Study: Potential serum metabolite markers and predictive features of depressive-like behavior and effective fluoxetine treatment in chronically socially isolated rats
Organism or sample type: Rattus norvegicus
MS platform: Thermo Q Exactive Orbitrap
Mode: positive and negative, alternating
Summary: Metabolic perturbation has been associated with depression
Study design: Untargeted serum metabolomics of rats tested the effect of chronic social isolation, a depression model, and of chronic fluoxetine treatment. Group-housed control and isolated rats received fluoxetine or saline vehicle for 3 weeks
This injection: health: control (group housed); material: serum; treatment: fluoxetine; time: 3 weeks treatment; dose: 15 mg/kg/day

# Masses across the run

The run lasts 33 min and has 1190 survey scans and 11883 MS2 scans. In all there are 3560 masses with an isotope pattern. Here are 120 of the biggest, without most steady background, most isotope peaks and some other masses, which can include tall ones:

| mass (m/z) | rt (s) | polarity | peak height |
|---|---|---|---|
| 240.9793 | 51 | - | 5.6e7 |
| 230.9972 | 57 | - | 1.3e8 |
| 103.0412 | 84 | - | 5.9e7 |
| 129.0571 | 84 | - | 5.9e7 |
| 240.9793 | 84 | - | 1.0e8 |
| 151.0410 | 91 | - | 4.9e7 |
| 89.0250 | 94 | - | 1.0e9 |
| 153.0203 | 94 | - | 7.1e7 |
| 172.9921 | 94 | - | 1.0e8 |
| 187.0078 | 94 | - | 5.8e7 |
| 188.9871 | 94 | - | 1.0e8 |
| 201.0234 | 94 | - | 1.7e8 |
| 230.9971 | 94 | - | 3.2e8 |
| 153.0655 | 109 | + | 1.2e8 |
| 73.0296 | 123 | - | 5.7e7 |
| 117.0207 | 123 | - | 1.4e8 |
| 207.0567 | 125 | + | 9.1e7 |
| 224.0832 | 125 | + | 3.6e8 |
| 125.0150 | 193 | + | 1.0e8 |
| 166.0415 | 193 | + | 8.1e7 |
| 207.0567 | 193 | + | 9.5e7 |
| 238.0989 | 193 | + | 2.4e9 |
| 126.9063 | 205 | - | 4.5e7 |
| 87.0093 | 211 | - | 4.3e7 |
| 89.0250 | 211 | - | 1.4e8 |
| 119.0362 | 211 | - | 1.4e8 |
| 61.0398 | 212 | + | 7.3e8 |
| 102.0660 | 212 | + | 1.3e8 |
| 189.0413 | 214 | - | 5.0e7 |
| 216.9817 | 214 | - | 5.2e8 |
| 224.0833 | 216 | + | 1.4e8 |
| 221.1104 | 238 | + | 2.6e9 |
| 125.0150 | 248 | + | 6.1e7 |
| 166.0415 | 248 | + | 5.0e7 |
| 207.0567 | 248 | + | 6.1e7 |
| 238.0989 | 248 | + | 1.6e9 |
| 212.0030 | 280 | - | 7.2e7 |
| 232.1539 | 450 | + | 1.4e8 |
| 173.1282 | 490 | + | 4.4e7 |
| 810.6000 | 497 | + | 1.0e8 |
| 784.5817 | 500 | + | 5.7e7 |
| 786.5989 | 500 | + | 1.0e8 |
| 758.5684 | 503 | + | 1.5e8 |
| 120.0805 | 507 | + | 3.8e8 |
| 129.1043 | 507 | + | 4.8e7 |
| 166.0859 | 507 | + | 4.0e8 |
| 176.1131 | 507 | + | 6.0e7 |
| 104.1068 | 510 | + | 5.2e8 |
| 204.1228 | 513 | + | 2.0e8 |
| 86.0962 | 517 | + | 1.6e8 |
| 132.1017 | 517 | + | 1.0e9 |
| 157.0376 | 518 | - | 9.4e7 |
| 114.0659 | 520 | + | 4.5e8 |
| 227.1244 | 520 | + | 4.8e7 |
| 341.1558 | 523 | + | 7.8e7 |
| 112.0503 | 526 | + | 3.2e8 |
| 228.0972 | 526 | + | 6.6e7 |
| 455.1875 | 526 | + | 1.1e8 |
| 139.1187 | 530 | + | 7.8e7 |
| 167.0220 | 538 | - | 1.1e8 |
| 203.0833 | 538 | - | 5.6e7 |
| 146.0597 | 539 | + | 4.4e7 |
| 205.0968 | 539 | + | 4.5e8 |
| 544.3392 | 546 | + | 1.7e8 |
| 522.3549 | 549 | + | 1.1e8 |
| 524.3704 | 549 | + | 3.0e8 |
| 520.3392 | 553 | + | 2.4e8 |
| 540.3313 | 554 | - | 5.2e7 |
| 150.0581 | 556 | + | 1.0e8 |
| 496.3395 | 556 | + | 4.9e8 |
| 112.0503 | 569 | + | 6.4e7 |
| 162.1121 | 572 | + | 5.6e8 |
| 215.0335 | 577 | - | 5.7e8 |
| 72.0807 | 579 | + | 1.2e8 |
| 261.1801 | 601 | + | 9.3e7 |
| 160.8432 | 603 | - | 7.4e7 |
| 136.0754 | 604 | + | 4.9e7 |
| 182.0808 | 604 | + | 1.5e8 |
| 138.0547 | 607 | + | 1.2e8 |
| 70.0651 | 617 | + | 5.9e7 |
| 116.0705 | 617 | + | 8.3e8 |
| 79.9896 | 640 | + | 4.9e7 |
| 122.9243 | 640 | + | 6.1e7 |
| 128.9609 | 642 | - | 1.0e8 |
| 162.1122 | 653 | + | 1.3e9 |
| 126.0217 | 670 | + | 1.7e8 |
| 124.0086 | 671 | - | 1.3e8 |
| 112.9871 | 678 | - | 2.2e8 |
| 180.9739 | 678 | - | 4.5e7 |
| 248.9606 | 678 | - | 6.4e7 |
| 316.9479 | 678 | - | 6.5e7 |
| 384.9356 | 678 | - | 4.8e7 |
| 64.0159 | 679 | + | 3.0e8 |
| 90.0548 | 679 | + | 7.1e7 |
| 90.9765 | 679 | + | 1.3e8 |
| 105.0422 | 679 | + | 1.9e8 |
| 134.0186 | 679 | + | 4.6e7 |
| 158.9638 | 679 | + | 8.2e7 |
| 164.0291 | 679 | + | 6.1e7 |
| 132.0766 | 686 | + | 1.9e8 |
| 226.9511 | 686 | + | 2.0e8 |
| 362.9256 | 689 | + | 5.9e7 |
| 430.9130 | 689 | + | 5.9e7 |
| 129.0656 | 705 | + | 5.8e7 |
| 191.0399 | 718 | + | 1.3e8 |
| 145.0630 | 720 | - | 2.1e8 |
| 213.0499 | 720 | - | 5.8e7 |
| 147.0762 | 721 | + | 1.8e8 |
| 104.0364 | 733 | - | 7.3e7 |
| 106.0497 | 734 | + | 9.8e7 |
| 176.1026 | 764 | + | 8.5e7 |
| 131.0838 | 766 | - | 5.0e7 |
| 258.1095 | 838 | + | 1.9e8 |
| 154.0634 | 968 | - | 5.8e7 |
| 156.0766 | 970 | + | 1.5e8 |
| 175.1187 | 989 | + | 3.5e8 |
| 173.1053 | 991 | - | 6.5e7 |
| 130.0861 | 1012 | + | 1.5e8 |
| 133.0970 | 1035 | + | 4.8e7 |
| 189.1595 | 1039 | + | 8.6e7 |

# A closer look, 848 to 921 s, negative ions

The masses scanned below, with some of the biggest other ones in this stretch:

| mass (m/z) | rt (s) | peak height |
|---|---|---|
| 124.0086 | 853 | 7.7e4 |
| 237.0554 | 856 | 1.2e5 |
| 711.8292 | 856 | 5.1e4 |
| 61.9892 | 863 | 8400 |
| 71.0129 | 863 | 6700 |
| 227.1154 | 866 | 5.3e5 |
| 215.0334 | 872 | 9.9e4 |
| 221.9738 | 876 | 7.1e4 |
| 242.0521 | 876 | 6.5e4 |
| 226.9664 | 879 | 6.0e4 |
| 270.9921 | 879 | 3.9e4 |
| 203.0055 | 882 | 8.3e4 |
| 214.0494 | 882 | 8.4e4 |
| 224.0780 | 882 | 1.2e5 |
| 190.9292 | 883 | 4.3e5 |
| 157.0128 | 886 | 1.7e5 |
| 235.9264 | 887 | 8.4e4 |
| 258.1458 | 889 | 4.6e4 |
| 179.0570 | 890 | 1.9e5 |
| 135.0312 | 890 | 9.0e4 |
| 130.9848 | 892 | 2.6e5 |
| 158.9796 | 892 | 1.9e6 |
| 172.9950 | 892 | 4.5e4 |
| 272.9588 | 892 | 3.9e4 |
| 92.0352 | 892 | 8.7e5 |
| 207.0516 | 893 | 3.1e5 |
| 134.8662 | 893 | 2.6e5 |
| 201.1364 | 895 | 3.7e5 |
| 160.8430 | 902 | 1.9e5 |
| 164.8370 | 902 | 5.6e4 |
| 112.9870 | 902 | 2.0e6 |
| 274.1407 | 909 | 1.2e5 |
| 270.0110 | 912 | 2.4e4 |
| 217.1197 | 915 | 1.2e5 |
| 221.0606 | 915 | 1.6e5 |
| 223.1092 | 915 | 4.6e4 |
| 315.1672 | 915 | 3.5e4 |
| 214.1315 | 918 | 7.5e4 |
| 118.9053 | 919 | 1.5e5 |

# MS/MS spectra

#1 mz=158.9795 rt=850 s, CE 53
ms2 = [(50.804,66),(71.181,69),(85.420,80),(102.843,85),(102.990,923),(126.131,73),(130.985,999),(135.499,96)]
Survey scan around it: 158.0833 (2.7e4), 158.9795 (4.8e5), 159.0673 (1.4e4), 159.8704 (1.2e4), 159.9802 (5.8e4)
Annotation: Reads as inorganic or metal-containing ion. A better scan would help confirm this.

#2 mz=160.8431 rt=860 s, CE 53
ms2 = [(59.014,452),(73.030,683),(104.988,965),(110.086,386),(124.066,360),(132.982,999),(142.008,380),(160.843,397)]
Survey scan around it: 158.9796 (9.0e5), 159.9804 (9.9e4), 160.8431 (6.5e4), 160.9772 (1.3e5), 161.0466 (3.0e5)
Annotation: Reads as inorganic or metal-containing ion. The spectrum may be mixed.

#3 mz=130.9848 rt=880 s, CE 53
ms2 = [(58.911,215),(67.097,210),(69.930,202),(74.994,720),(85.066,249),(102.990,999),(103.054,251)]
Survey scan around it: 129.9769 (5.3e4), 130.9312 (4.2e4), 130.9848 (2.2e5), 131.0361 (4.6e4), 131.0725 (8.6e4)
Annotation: Losses from the precursor: CO to 102.990.

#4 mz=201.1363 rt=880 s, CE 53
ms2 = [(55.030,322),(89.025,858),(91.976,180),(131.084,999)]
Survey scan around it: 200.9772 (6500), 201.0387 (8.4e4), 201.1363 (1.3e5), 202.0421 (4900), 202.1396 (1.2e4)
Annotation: [M-H]- of C8H18N4O2; a weak lead is Symmetric dimethylarginine, CN=C(NC)NCCCC(N)C(=O)O or something close to it. Likely class: Carboxylic acids and derivatives.
Peak assignments:
131.084 = C5H11N2O2- (C3H6N2 lost)
55.030 = C2H3N2-
Ranked candidates for C8H18N4O2 [M-H]-:
Symmetric dimethylarginine, CN=C(NC)NCCCC(N)C(=O)O 48%
something else 52%

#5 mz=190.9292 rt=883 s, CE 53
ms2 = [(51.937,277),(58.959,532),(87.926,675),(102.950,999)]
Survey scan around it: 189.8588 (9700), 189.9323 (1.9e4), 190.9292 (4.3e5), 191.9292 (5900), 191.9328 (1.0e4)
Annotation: Reads as inorganic or metal-containing ion. A better scan would help confirm this.

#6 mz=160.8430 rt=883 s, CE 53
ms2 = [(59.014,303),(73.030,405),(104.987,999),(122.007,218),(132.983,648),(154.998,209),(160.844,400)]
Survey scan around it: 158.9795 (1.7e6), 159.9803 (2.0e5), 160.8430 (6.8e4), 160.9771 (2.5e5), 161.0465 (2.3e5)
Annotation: Reads as inorganic or metal-containing ion. The spectrum may be mixed.

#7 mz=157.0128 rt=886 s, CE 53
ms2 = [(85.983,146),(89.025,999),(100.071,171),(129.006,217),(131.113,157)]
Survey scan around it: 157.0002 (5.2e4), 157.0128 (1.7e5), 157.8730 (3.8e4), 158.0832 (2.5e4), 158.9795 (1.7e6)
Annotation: Tentative composition C5H2N4NaO-. This ion alone may not settle the call. Much of the strong signal is not assigned to this ion.

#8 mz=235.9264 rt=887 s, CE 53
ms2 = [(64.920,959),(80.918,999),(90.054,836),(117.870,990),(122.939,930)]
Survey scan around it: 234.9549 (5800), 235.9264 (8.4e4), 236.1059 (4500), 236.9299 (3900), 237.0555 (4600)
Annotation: Reads as inorganic or metal-containing ion.

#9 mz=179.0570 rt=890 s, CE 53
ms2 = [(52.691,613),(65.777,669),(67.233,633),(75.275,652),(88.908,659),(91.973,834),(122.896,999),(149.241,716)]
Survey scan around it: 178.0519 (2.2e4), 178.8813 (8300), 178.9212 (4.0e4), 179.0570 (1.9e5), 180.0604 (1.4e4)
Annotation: Tentative composition C7H7N4O2-. A better scan would help confirm this. Much of the strong signal is not assigned to this ion.

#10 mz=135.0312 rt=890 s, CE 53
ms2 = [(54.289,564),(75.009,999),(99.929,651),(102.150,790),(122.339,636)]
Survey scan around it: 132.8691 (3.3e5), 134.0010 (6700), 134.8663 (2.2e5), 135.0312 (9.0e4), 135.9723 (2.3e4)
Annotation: Tentative composition C5H3N4O-. A better scan would help confirm this. The spectrum may be mixed.

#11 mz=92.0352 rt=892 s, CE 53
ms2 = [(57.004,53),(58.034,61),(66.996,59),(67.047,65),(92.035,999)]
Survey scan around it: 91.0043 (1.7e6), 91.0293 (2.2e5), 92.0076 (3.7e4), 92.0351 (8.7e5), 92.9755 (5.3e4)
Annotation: Tentative composition C2H6NO3-. A better scan would help confirm this.

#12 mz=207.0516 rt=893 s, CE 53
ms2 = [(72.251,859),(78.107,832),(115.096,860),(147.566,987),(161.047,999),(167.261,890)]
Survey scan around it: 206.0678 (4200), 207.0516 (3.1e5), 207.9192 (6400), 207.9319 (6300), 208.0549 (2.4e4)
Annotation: Tentative composition C8H15O2S2-. Much of the strong signal is not assigned to this ion.

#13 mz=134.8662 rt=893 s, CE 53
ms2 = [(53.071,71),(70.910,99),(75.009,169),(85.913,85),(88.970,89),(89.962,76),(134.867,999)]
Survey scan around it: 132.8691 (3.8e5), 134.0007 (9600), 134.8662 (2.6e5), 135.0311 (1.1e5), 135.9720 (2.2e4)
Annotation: Reads as inorganic or metal-containing ion.

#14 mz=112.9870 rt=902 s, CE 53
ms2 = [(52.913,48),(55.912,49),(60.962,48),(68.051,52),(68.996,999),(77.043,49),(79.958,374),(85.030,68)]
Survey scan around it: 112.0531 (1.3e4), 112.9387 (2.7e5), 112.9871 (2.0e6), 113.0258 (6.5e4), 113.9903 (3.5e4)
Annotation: Unassigned.

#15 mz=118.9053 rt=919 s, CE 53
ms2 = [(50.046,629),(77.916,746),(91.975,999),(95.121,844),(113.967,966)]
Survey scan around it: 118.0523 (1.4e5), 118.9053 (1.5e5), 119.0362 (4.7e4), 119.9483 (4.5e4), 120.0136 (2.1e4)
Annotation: Reads as inorganic or metal-containing ion.

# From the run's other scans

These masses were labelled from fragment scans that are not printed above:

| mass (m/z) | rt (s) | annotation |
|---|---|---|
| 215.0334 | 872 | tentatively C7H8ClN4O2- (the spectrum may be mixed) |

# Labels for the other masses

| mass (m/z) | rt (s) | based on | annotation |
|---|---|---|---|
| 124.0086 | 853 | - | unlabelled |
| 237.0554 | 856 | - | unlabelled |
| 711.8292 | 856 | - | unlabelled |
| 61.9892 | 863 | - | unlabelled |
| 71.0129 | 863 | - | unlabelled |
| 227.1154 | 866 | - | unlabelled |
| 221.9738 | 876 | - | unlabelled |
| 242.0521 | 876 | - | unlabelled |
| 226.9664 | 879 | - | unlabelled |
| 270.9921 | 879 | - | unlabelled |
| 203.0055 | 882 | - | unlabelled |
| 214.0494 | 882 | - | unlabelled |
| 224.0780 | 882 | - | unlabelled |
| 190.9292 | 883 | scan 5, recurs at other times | probably an inorganic or metal-containing ion (perhaps background, or a peak's tail) |
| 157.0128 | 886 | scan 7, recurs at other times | tentatively C5H2N4NaO- (the spectrum may be mixed) (perhaps background, or a peak's tail) |
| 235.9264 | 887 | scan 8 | probably an inorganic or metal-containing ion |
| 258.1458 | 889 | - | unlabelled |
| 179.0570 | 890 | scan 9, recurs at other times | tentatively C7H7N4O2- (the spectrum may be mixed) (perhaps background, or a peak's tail) |
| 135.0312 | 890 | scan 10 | tentatively C5H3N4O- (the spectrum may be mixed) |
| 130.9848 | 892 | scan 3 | unlabelled |
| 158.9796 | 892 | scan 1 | probably an inorganic or metal-containing ion |
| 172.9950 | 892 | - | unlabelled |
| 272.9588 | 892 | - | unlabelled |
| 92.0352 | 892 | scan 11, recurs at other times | tentatively C2H6NO3- (perhaps background, or a peak's tail) |
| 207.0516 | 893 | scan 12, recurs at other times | tentatively C8H15O2S2- (the spectrum may be mixed) (perhaps background, or a peak's tail) |
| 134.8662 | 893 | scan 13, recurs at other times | probably an inorganic or metal-containing ion (perhaps background, or a peak's tail) |
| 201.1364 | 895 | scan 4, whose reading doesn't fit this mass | unlabelled |
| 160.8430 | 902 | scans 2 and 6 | probably an inorganic or metal-containing ion |
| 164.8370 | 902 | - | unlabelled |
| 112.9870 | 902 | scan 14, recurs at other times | unlabelled (perhaps background, or a peak's tail) |
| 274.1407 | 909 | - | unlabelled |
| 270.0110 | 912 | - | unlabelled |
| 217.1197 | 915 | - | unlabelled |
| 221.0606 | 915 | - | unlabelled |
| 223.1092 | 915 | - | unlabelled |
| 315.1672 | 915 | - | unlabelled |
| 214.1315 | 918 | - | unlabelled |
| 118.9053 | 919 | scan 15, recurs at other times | probably an inorganic or metal-containing ion (perhaps background, or a peak's tail) |